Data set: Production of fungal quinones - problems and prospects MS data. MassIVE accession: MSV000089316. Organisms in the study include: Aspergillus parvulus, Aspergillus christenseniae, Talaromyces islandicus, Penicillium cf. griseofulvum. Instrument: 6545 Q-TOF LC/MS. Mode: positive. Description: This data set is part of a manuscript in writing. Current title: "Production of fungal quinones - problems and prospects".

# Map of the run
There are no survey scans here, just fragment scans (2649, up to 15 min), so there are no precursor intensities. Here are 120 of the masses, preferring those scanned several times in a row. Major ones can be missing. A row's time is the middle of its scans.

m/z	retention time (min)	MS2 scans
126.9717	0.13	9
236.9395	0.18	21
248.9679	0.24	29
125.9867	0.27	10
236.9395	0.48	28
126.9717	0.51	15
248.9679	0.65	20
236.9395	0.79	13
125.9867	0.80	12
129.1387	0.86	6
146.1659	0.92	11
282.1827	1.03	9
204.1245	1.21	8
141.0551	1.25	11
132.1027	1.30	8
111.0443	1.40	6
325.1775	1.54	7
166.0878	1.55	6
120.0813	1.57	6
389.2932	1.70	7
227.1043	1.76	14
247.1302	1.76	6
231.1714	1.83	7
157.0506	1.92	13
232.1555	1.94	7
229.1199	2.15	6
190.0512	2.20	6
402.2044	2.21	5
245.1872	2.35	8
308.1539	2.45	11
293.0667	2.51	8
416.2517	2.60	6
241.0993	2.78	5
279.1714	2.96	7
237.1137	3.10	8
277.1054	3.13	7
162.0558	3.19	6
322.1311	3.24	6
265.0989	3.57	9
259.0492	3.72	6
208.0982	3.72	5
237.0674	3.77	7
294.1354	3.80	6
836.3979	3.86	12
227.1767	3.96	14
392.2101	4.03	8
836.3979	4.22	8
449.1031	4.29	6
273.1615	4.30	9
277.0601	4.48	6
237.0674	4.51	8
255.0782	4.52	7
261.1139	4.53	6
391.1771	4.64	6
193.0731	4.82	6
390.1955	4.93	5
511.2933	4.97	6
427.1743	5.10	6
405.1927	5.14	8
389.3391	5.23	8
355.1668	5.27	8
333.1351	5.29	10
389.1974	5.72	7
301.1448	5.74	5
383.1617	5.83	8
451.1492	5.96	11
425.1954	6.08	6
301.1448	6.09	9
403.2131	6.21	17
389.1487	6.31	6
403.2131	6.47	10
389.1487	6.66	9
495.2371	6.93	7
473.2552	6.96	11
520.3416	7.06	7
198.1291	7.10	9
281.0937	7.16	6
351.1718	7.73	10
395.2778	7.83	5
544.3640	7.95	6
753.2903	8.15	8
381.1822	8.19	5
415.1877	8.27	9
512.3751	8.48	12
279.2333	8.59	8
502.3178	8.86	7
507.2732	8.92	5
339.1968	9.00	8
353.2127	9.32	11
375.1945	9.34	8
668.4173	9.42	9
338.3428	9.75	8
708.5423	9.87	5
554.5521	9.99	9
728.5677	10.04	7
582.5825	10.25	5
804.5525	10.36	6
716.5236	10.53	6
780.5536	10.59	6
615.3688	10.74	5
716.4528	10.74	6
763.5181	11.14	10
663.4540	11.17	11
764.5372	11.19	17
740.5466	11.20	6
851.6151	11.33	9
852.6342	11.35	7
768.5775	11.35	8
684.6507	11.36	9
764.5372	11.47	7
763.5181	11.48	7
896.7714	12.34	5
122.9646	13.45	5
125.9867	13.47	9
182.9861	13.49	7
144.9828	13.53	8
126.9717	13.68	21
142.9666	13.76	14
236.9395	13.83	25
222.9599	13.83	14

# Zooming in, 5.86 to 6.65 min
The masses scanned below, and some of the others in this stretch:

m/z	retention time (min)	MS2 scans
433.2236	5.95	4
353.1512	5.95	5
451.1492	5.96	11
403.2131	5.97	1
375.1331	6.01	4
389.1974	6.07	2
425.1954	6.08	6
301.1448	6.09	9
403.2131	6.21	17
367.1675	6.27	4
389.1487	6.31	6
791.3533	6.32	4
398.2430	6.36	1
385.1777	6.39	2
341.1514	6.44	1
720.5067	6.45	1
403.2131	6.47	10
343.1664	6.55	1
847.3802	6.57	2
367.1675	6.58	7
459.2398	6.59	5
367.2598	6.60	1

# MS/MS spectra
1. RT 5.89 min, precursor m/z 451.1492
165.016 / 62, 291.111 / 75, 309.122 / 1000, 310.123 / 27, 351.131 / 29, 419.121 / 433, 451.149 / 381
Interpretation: Best ion formula, uncertain: C22H24N2NaO7+. Confidence 0.77.
Peaks:
  451.149 = C22H24N2NaO7+ precursor
  419.121 = C21H20N2NaO6+ (CH4O lost)
  165.016 = C6H6NaO4+

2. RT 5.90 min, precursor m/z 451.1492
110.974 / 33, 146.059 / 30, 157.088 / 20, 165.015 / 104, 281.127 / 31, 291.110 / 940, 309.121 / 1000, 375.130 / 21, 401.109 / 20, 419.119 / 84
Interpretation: C22H24N2NaO7+; most likely C22H24N2O7 as [M+Na]+. No structure assigned. Confidence 0.78.
Peaks:
  419.119 = C21H20N2NaO6+ (CH4O lost)
  291.110 = C16H16N2NaO2+ (C6H8O5 lost)
  165.015 = C6H6NaO4+

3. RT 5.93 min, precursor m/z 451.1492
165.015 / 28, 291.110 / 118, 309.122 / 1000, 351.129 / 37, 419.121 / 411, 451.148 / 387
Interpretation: Best ion formula, uncertain: C22H24N2NaO7+. Confidence 0.77.
Peaks:
  451.148 = C22H24N2NaO7+ precursor
  419.121 = C21H20N2NaO6+ (CH4O lost)
  291.110 = C16H16N2NaO2+ (C6H8O5 lost)

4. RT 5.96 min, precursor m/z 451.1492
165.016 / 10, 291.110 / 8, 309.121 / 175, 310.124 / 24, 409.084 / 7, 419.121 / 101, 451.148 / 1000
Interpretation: Best ion formula, uncertain: C22H24N2NaO7+. Confidence 0.77.
Peaks:
  451.148 = C22H24N2NaO7+ precursor
  419.121 = C21H20N2NaO6+ (CH4O lost)
  291.110 = C16H16N2NaO2+ (C6H8O5 lost)
  165.016 = C6H6NaO4+

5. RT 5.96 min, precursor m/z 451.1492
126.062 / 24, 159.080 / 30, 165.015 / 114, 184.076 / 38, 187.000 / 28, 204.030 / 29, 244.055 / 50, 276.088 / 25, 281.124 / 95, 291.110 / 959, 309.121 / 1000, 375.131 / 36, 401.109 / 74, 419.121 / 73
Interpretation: C22H24N2NaO7+; most likely C22H24N2O7 as [M+Na]+. No structure assigned. Confidence 0.78.
Peaks:
  419.121 = C21H20N2NaO6+ (CH4O lost)
  281.124 = C15H18N2NaO2+ (C7H6O5 lost)
  165.015 = C6H6NaO4+

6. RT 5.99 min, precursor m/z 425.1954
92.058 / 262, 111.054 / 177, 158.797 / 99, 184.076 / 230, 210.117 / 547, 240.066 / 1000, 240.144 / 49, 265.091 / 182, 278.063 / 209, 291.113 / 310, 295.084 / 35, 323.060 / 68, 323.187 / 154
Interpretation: The ion is C23H30NaO6+. This ion alone may not settle the call. Much of the strong signal is not assigned to this ion.

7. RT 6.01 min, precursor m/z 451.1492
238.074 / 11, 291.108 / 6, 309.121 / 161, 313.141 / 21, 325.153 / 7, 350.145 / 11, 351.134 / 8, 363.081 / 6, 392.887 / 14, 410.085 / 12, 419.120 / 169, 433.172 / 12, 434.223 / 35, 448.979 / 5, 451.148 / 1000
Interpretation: Best ion formula, uncertain: C22H24N2NaO7+. Confidence 0.77.
Peaks:
  451.148 = C22H24N2NaO7+ precursor
  419.120 = C21H20N2NaO6+ (CH4O lost)
  351.134 = C20H19N2O4+ (C2H5NaO3 lost)

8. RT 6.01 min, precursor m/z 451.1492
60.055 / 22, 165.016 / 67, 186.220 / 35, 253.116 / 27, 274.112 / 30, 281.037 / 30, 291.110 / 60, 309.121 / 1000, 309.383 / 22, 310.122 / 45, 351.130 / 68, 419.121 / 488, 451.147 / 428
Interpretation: Best ion formula, uncertain: C22H24N2NaO7+. Confidence 0.77.
Peaks:
  451.147 = C22H24N2NaO7+ precursor
  419.121 = C21H20N2NaO6+ (CH4O lost)
  351.130 = C18H20N2NaO4+ (C4H4O3 lost)
  165.016 = C6H6NaO4+

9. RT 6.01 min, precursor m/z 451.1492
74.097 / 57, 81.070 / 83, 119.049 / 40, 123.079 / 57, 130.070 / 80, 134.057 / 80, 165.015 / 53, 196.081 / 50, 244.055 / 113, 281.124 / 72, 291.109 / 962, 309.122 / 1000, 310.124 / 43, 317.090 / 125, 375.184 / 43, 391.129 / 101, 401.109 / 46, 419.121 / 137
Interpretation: C22H24N2NaO7+; most likely C22H24N2O7 as [M+Na]+. No structure assigned. Confidence 0.76.
Peaks:
  419.121 = C21H20N2NaO6+ (CH4O lost)
  391.129 = C22H19N2O5+
  291.109 = C16H16N2NaO2+ (C6H8O5 lost)
  281.124 = C15H18N2NaO2+ (C7H6O5 lost)
  196.081 = C6H14NO6+
  165.015 = C6H6NaO4+
  134.057 = C6H9NNaO+
  123.079 = C8H11O+
  81.070 = C6H9+
  74.097 = C4H12N+

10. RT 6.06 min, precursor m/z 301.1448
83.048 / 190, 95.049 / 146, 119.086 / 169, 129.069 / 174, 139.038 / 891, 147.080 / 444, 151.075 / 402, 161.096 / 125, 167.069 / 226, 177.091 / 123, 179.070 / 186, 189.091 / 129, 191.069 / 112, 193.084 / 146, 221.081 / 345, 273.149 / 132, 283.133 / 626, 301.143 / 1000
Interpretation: The ion is C18H21O4+. Possibly formed in the source. Confidence 0.99.
Peaks:
  301.143 = C18H21O4+ precursor
  283.133 = C18H19O3+ (H2O lost)
  273.149 = C17H21O3+ (CO lost)
  221.081 = C12H13O4+ (C6H8 lost)
  193.084 = C11H13O3+ (C7H8O lost)
  191.069 = C11H11O3+ (C7H10O lost)
  189.091 = C12H13O2+ (C6H8O2 lost)
  179.070 = C10H11O3+ (C8H10O lost)
  177.091 = C11H13O2+ (C7H8O2 lost)
  167.069 = C9H11O3+ (C9H10O lost)
  161.096 = C11H13O+ (C7H8O3 lost)
  151.075 = C9H11O2+ (C9H10O2 lost)
  147.080 = C10H11O+ (C8H10O3 lost)
  139.038 = C7H7O3+ (C11H14O lost)
  129.069 = C10H9+ (C8H12O4 lost)
  119.086 = C9H11+ (C9H10O4 lost)
  95.049 = C6H7O+
  83.048 = C5H7O+

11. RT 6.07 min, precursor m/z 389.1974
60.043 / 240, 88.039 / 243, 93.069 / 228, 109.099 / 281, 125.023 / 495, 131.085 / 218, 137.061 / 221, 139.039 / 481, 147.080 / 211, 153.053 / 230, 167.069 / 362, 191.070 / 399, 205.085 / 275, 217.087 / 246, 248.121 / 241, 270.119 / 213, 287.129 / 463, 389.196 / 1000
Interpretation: C22H29O6+; most likely C22H28O6 as [M+H]+. No structure assigned. Confidence 0.76.
Peaks:
  389.196 = C22H29O6+ precursor
  287.129 = C17H19O4+ (C5H10O2 lost)
  205.085 = C12H13O3+ (C10H16O3 lost)
  191.070 = C11H11O3+ (C11H18O3 lost)
  167.069 = C9H11O3+
  153.053 = C8H9O3+
  147.080 = C10H11O+
  139.039 = C7H7O3+
  131.085 = C10H11+
  125.023 = C6H5O3+
  93.069 = C7H9+
Ranked candidates for C22H28O6 [M+H]+:
  7-desmethylcitreoviridin, COc1cc(=O)oc(C=CC=CC=CC=CC2(C)OC(C)C(C)(O)C2O)c1C, p=0.23
  COc1cc(=O)oc(C=CC=CC=CC(C)=CC2(C)OCC(C)(O)C2O)c1C, p=0.03
  not listed, p=0.74

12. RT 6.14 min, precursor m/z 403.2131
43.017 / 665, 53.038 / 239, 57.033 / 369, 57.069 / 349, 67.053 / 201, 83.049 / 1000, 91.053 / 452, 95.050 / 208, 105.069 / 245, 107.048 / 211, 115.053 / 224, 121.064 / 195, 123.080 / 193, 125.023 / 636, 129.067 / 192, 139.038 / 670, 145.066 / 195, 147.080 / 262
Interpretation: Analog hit: 7-desmethylcitreoviridin | COc1cc(=O)oc(C=CC=CC=CC=CC2(C)OC(C)C(C)(O)C2O)c1C | [M+H]+ | delta +14.0157 | +CH2. That gives C23H30O6 ([M+H]+). The scaffold is a hypothesis.
Peaks:
  147.080 = C10H11O+
  139.038 = C7H7O3+
  125.023 = C6H5O3+
  123.080 = C8H11O+
  121.064 = C8H9O+
  115.053 = C9H7+
  107.048 = C7H7O+
  105.069 = C8H9+
  95.050 = C6H7O+
  91.053 = C7H7+
  83.049 = C5H7O+
  67.053 = C5H7+
  57.033 = C3H5O+
  53.038 = C4H5+
  43.017 = C2H3O+

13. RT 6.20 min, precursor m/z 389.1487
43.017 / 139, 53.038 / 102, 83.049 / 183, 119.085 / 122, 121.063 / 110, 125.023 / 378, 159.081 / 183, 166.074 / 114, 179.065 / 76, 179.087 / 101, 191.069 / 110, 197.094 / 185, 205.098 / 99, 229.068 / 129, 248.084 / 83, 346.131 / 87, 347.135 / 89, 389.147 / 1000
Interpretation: C21H22N2NaO4+; most likely C21H22N2O4 as [M+Na]+. No structure assigned. This ion alone may not settle the call. Confidence 0.84.
Peaks:
  389.147 = C21H22N2NaO4+ precursor
  347.135 = C19H20N2NaO3+ (C2H2O lost)
  248.084 = C17H12O2+•
  191.069 = C11H11O3+ (C10H11N2NaO lost)
  159.081 = C11H11O+
  125.023 = C6H5O3+
  121.063 = C6H10NaO+
  119.085 = C9H11+
  83.049 = C5H7O+
  53.038 = C4H5+

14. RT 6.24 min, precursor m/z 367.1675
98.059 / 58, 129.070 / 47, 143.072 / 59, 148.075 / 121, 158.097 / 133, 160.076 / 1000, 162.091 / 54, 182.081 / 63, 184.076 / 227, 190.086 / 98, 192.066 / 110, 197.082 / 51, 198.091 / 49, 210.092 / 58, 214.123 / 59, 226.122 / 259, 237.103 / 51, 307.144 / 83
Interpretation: C21H23N2O4+; most likely C21H22N2O4 as [M+H]+. No structure assigned. Confidence 0.95.
Peaks:
  307.144 = C19H19N2O2+ (C2H4O2 lost)
  237.103 = C15H13N2O+ (C6H10O3 lost)
  226.122 = C15H16NO+ (C6H7NO3 lost)
  214.123 = C14H16NO+ (C7H7NO3 lost)
  210.092 = C14H12NO+ (C7H11NO3 lost)
  198.091 = C13H12NO+ (C8H11NO3 lost)
  192.066 = C13H8N2+•
  190.086 = C11H12NO2+ (C10H11NO2 lost)
  184.076 = C12H10NO+ (C9H13NO3 lost)
  182.081 = C9H12NO3+ (C12H11NO lost)
  162.091 = C10H12NO+
  160.076 = C10H10NO+
  158.097 = C11H12N+
  148.075 = C9H10NO+
  129.070 = C10H9+
  98.059 = C5H8NO+
Ranked candidates for C21H22N2O4 [M+H]+:
  Speradine a, CC(=O)C1=C(O)C2C3C4C(=O)N(C)c5cccc(c54)CC3C(C)(C)N2C1=O, p=0.42
  not listed, p=0.58

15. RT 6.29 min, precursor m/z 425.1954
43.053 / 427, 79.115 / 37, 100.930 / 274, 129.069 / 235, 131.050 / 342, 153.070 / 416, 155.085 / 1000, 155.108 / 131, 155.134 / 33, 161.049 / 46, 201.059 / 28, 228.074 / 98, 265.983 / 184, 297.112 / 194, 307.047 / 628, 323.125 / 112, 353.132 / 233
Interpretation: Low-mass fragments fit 155.085 C12H11+, 129.069 C10H9+.

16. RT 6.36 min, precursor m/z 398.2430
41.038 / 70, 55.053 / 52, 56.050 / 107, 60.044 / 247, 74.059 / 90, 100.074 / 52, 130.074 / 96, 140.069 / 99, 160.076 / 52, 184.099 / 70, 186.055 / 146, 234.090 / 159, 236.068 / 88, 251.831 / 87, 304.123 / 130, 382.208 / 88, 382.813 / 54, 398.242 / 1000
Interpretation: [M+Na]+ of C21H33N3O3; best candidate, uncertain: CC(C)(C)C(=O)Nc1cc(NC(=O)C(C)(C)C)cc(NC(=O)C(C)(C)C)c1. This ion alone may not settle the call. Confidence 0.62.
Peaks:
  398.242 = C21H33N3NaO3+ precursor
  382.208 = C20H29N3NaO3+ (CH4 lost)
  186.055 = C11H8NO2+
  184.099 = C12H12N2+•
  160.076 = C10H10NO+
  140.069 = C7H10NO2+
  74.059 = C3H8NO+
  60.044 = C2H6NO+
  56.050 = C3H6N+
  55.053 = C4H7+
  41.038 = C3H5+

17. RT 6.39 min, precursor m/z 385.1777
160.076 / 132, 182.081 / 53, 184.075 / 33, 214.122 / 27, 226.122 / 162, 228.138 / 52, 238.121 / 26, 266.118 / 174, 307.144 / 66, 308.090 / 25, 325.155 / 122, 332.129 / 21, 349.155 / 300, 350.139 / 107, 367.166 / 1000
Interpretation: C21H25N2O5+; most likely C21H24N2O5 as [M+H]+. No structure assigned. Confidence 0.99.
Peaks:
  367.166 = C21H23N2O4+ (H2O lost)
  350.139 = C21H20NO4+ (H2O + NH3 lost)
  349.155 = C21H21N2O3+ (2 H2O lost)
  325.155 = C19H21N2O3+ (C2H4O2 lost)
  307.144 = C19H19N2O2+ (C2H6O3 lost)
  266.118 = C17H16NO2+ (C4H9NO3 lost)
  228.138 = C15H18NO+ (C6H7NO4 lost)
  226.122 = C15H16NO+ (C6H9NO4 lost)
  182.081 = C9H12NO3+
  160.076 = C10H10NO+
Ranked candidates for C21H24N2O5 [M+H]+:
  CC(=O)C1=C(O)C2C3C(Cc4cccc5c4C3(O)C(O)N5C)C(C)(C)N2C1=O (in silico), p=0.18
  not listed, p=0.82

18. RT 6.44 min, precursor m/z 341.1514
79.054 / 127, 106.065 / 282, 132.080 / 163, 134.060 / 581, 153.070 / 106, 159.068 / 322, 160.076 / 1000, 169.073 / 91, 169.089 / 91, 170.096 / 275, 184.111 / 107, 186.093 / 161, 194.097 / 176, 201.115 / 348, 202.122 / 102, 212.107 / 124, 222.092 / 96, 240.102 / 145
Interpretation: C19H21N2O4+; most likely C19H20N2O4 as [M+H]+. No structure assigned. Confidence 0.91.
Peaks:
  240.102 = C15H14NO2+ (C4H7NO2 lost)
  222.092 = C15H12NO+ (C4H9NO3 lost)
  212.107 = C14H14NO+ (C5H7NO3 lost)
  202.122 = C13H16NO+ (C6H5NO3 lost)
  201.115 = C13H15NO+•
  194.097 = C14H12N+ (C5H9NO4 lost)
  184.111 = C13H14N+ (C6H7NO4 lost)
  170.096 = C12H12N+ (C7H9NO4 lost)
  160.076 = C10H10NO+ (C9H11NO3 lost)
  159.068 = C10H9NO+•
  153.070 = C12H9+ (C7H12N2O4 lost)
  134.060 = C8H8NO+
  132.080 = C9H10N+
  106.065 = C7H8N+
  79.054 = C6H7+

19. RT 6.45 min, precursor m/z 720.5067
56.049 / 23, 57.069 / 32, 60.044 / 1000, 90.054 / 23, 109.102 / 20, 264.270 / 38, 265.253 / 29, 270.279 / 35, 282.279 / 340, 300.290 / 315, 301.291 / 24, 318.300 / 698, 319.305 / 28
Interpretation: Low-mass fragments fit 60.044 C2H6NO+. Formula candidates: C41H70NO9+, score 0.30.

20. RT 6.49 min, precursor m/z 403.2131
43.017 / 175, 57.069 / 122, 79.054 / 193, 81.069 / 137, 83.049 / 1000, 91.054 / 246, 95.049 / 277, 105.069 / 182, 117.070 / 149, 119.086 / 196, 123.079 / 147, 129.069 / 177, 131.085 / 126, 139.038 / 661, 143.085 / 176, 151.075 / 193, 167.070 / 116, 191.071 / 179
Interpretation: C23H31O6+; most likely C23H30O6 as [M+H]+. No structure assigned. Confidence 0.98.
Peaks:
  191.071 = C11H11O3+
  167.070 = C9H11O3+
  151.075 = C9H11O2+
  143.085 = C11H11+
  139.038 = C7H7O3+
  131.085 = C10H11+
  129.069 = C10H9+
  123.079 = C8H11O+
  119.086 = C9H11+
  117.070 = C9H9+
  105.069 = C8H9+
  95.049 = C6H7O+
  91.054 = C7H7+
  83.049 = C5H7O+
  81.069 = C6H9+
  79.054 = C6H7+
  57.069 = C4H9+
  43.017 = C2H3O+
Ranked candidates for C23H30O6 [M+H]+:
  Citreoviridin, COc1cc(=O)oc(C=CC=CC=CC(C)=CC2(C)OC(C)C(C)(O)C2O)c1C, p=0.08
  Citreoviridin 1b, COc1cc(C=CC=CC=CC(C)=CC2(C)OC(C)C(C)(O)C2O)oc(=O)c1C, p=0.04
  not listed, p=0.88

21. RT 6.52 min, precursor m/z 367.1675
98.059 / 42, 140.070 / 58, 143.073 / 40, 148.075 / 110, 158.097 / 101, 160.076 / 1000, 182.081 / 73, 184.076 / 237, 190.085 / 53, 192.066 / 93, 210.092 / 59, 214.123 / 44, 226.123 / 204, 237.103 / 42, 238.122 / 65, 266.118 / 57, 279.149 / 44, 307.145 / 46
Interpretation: C21H23N2O4+; most likely C21H22N2O4 as [M+H]+. No structure assigned. Confidence 0.96.
Peaks:
  307.145 = C19H19N2O2+ (C2H4O2 lost)
  279.149 = C18H19N2O+ (C3H4O3 lost)
  266.118 = C17H16NO2+ (C4H7NO2 lost)
  238.122 = C16H16NO+ (C5H7NO3 lost)
  237.103 = C15H13N2O+ (C6H10O3 lost)
  226.123 = C15H16NO+ (C6H7NO3 lost)
  214.123 = C14H16NO+ (C7H7NO3 lost)
  210.092 = C14H12NO+ (C7H11NO3 lost)
  192.066 = C10H10NO3+ (C11H13NO lost)
  190.085 = C11H12NO2+ (C10H11NO2 lost)
  184.076 = C12H10NO+ (C9H13NO3 lost)
  182.081 = C9H12NO3+ (C12H11NO lost)
  160.076 = C10H10NO+
  158.097 = C11H12N+
  148.075 = C9H10NO+
  140.070 = C7H10NO2+
  98.059 = C5H8NO+
Ranked candidates for C21H22N2O4 [M+H]+:
  Speradine a, CC(=O)C1=C(O)C2C3C4C(=O)N(C)c5cccc(c54)CC3C(C)(C)N2C1=O, p=0.42
  not listed, p=0.58

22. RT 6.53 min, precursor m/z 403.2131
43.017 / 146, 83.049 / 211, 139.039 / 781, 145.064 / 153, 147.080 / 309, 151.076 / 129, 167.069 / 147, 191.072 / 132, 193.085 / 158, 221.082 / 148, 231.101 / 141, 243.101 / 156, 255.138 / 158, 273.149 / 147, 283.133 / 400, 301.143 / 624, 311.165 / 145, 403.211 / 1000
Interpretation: C23H31O6+; most likely C23H30O6 as [M+H]+. No structure assigned. Confidence 0.94. Likely class: Pyrans.
Peaks:
  403.211 = C23H31O6+ precursor
  311.165 = C20H23O3+ (C3H8O3 lost)
  301.143 = C18H21O4+ (C5H10O2 lost)
  283.133 = C18H19O3+ (C5H12O3 lost)
  273.149 = C17H21O3+ (C6H10O3 lost)
  255.138 = C17H19O2+ (C6H12O4 lost)
  243.101 = C15H15O3+ (C8H16O3 lost)
  231.101 = C14H15O3+ (C9H16O3 lost)
  193.085 = C11H13O3+
  167.069 = C9H11O3+
  151.076 = C9H11O2+
  147.080 = C10H11O+
  145.064 = C10H9O+
  139.039 = C7H7O3+
  83.049 = C5H7O+
  43.017 = C2H3O+

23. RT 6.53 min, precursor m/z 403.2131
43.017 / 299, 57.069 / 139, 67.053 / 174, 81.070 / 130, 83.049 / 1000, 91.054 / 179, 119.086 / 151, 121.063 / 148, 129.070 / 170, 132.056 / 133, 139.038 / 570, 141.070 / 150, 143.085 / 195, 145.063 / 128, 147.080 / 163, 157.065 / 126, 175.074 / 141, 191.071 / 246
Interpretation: C23H31O6+; most likely C23H30O6 as [M+H]+. No structure assigned. Confidence 0.95.
Peaks:
  191.071 = C11H11O3+
  175.074 = C11H11O2+
  157.065 = C11H9O+
  147.080 = C10H11O+
  143.085 = C11H11+
  141.070 = C11H9+
  139.038 = C7H7O3+
  132.056 = C9H8O+•
  129.070 = C10H9+
  119.086 = C9H11+
  91.054 = C7H7+
  83.049 = C5H7O+
  81.070 = C6H9+
  67.053 = C5H7+
  57.069 = C4H9+
  43.017 = C2H3O+
Ranked candidates for C23H30O6 [M+H]+:
  Citreoviridin, COc1cc(=O)oc(C=CC=CC=CC(C)=CC2(C)OC(C)C(C)(O)C2O)c1C, p=0.15
  Citreoviridin 1b, COc1cc(C=CC=CC=CC(C)=CC2(C)OC(C)C(C)(O)C2O)oc(=O)c1C, p=0.11
  COc1cc(=O)oc(C2(C)OC2C(C)=CC(C)=CC2(C)OC(C)C3(C)OC23)c1C, p=0.06
  not listed, p=0.68

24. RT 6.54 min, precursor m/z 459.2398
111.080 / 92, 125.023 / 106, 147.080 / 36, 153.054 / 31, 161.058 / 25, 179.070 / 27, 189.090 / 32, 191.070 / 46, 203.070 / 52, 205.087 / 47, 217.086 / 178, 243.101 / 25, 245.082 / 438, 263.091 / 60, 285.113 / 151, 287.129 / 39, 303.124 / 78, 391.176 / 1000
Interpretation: C26H35O7+; most likely C26H34O7 as [M+H]+. No structure assigned. Confidence 0.82.
Peaks:
  391.176 = C21H27O7+ (C5H8 lost)
  303.124 = C17H19O5+ (C9H16O2 lost)
  285.113 = C17H17O4+ (C9H18O3 lost)
  263.091 = C14H15O5+ (C12H20O2 lost)
  245.082 = C14H13O4+
  217.086 = C13H13O3+
  205.087 = C12H13O3+
  203.070 = C12H11O3+
  191.070 = C11H11O3+
  125.023 = C6H5O3+
  111.080 = C7H11O+
Ranked candidates for C26H34O7 [M+H]+:
  CC(C)=CCOc1cc(=O)oc(C=CC=CC=CC2OC3OC(C)C(C)(O)C3(C)C2O)c1C (in silico), p=0.12
  CCC1OC2OC(C=CC=CC=Cc3cc(OCC=C(C)C)cc(=O)o3)C(O)C2(C)C1(C)O, p=0.06
  not listed, p=0.82

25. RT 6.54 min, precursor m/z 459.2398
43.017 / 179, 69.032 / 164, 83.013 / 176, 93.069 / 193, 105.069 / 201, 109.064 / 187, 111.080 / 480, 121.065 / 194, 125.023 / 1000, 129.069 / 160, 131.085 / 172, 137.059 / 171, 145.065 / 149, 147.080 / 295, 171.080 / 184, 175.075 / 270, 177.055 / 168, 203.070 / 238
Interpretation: The ion is C26H35O7+. Confidence 0.94.
Peaks:
  203.070 = C12H11O3+
  177.055 = C10H9O3+
  175.075 = C11H11O2+
  171.080 = C12H11O+
  147.080 = C10H11O+
  145.065 = C10H9O+
  137.059 = C8H9O2+
  131.085 = C10H11+
  129.069 = C10H9+
  125.023 = C6H5O3+
  121.065 = C8H9O+
  111.080 = C7H11O+
  109.064 = C7H9O+
  105.069 = C8H9+
  93.069 = C7H9+
  83.013 = C4H3O2+
  43.017 = C2H3O+

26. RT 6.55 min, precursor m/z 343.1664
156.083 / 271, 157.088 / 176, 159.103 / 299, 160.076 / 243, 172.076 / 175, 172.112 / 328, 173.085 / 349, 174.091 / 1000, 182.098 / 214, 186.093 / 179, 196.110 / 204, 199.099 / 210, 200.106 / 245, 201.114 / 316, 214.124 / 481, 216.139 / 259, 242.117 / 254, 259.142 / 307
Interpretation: Best ion formula, uncertain: C19H23N2O4+. Confidence 0.64.
Peaks:
  242.117 = C15H16NO2+ (C4H7NO2 lost)
  216.139 = C14H18NO+ (C5H5NO3 lost)
  214.124 = C14H16NO+ (C5H7NO3 lost)
  201.114 = C13H15NO+•
  200.106 = C13H14NO+ (C6H9NO3 lost)
  199.099 = C13H13NO+•
  196.110 = C11H16O3+•
  174.091 = C11H12NO+ (C8H11NO3 lost)
  172.112 = C12H14N+ (C7H9NO4 lost)
  172.076 = C11H10NO+ (C8H13NO3 lost)
  160.076 = C10H10NO+ (C9H13NO3 lost)
  157.088 = C11H11N+•
Ranked candidates for C19H22N2O4 [M+H]+:
  Asperorydine I, CNc1cccc2c1C(=O)C1C(=O)N(C(=O)CC(C)=O)C(C)(C)C1C2, p=0.40
  CCOC(=O)C1CCC2c3[nH]c4ccc(OC)cc4c3CCN2C1=O, p=0.05
  not listed, p=0.55

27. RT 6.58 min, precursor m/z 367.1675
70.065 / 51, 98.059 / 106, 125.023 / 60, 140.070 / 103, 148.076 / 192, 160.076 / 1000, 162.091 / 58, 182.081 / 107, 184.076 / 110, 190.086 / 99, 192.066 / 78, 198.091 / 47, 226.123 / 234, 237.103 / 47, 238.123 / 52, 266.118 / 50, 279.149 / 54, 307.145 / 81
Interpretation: C21H23N2O4+; most likely C21H22N2O4 as [M+H]+. No structure assigned. Confidence 0.94.
Peaks:
  307.145 = C19H19N2O2+ (C2H4O2 lost)
  279.149 = C18H19N2O+ (C3H4O3 lost)
  266.118 = C17H16NO2+ (C4H7NO2 lost)
  238.123 = C16H16NO+ (C5H7NO3 lost)
  237.103 = C15H13N2O+ (C6H10O3 lost)
  226.123 = C15H16NO+ (C6H7NO3 lost)
  198.091 = C13H12NO+ (C8H11NO3 lost)
  192.066 = C10H10NO3+ (C11H13NO lost)
  190.086 = C11H12NO2+ (C10H11NO2 lost)
  184.076 = C12H10NO+ (C9H13NO3 lost)
  182.081 = C9H12NO3+ (C12H11NO lost)
  162.091 = C10H12NO+
  160.076 = C10H10NO+
  148.076 = C9H10NO+
  140.070 = C7H10NO2+
  125.023 = C6H5O3+
  98.059 = C5H8NO+
  70.065 = C4H8N+
Ranked candidates for C21H22N2O4 [M+H]+:
  Speradine a, CC(=O)C1=C(O)C2C3C4C(=O)N(C)c5cccc(c54)CC3C(C)(C)N2C1=O, p=0.42
  not listed, p=0.58

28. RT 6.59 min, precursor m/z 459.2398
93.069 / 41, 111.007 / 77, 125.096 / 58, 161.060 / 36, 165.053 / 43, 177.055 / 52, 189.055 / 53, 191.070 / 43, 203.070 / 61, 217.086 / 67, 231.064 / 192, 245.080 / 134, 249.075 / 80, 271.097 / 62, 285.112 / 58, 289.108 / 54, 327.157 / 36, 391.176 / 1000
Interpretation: C26H35O7+; most likely C26H34O7 as [M+H]+. No structure assigned. Confidence 0.93.
Peaks:
  391.176 = C21H27O7+ (C5H8 lost)
  289.108 = C16H17O5+ (C10H18O2 lost)
  285.112 = C17H17O4+ (C9H18O3 lost)
  271.097 = C16H15O4+ (C10H20O3 lost)
  249.075 = C13H13O5+
  245.080 = C14H13O4+
  231.064 = C13H11O4+
  217.086 = C13H13O3+
  203.070 = C12H11O3+
  191.070 = C11H11O3+
  189.055 = C11H9O3+
  177.055 = C10H9O3+
  165.053 = C9H9O3+
  125.096 = C8H13O+
  111.007 = C5H3O3+
  93.069 = C7H9+

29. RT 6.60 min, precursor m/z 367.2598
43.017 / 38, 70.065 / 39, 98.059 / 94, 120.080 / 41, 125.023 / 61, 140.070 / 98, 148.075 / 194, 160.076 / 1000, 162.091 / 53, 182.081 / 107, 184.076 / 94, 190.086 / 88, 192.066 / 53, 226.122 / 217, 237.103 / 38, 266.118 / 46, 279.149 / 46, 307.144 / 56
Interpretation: Formula candidates: C20H35N2O4+, score 0.18.

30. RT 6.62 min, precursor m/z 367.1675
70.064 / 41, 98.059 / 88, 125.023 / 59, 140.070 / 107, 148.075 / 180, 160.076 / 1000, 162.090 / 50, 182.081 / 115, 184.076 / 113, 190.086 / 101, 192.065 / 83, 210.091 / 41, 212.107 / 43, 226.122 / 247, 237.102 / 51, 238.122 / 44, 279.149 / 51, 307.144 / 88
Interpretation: C21H23N2O4+; most likely C21H22N2O4 as [M+H]+. No structure assigned. Confidence 0.95.
Peaks:
  307.144 = C19H19N2O2+ (C2H4O2 lost)
  279.149 = C18H19N2O+ (C3H4O3 lost)
  238.122 = C16H16NO+ (C5H7NO3 lost)
  237.102 = C15H13N2O+ (C6H10O3 lost)
  226.122 = C15H16NO+ (C6H7NO3 lost)
  212.107 = C14H14NO+ (C7H9NO3 lost)
  210.091 = C14H12NO+ (C7H11NO3 lost)
  192.065 = C10H10NO3+ (C11H13NO lost)
  190.086 = C11H12NO2+ (C10H11NO2 lost)
  184.076 = C12H10NO+ (C9H13NO3 lost)
  182.081 = C9H12NO3+ (C12H11NO lost)
  162.090 = C10H12NO+
  160.076 = C10H10NO+
  148.075 = C9H10NO+
  140.070 = C7H10NO2+
  125.023 = C6H5O3+
  98.059 = C5H8NO+
  70.064 = C4H8N+
Ranked candidates for C21H22N2O4 [M+H]+:
  Speradine a, CC(=O)C1=C(O)C2C3C4C(=O)N(C)c5cccc(c54)CC3C(C)(C)N2C1=O, p=0.42
  not listed, p=0.58

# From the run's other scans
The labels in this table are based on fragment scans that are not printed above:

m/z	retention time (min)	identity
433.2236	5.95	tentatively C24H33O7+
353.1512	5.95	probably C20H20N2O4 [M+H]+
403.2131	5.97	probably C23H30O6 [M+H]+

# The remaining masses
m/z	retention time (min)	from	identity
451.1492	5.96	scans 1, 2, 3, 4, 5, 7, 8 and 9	probably C22H24N2O7 [M+Na]+
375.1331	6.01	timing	probably [M+Na]+ of the molecule that gives 353.1512 (C20H20N2O4)
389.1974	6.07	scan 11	probably C22H28O6 [M+H]+
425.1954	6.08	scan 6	probably C23H30NaO6+ (the spectrum may be mixed)
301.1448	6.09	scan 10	C18H21O4+
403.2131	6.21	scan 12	probably C23H30O6 [M+H]+
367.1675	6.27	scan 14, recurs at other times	probably C21H22N2O4 [M+H]+ (perhaps background, or a peak's tail)
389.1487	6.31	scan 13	probably C21H22N2O4 [M+Na]+
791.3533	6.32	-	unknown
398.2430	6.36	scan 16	tentatively CC(C)(C)C(=O)Nc1cc(NC(=O)C(C)(C)C)cc(NC(=O)C(C)(C)C)c1, C21H33N3O3 [M+Na]+, usually a lab contaminant
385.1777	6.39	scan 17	probably C21H24N2O5 [M+H]+
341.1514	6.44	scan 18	probably C19H20N2O4 [M+H]+
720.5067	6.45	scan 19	unknown
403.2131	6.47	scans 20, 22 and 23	probably C23H30O6 [M+H]+
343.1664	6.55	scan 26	tentatively C19H23N2O4+
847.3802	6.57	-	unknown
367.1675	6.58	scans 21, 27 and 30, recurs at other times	probably C21H22N2O4 [M+H]+ (perhaps background, or a peak's tail)
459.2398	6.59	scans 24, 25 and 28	probably C26H34O7 [M+H]+
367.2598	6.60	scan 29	unknown

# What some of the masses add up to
- At 5.95 min, 2 masses probably come from one molecule, C20H20N2O4: 353.1512 [M+H]+ and 375.1331 [M+Na]+.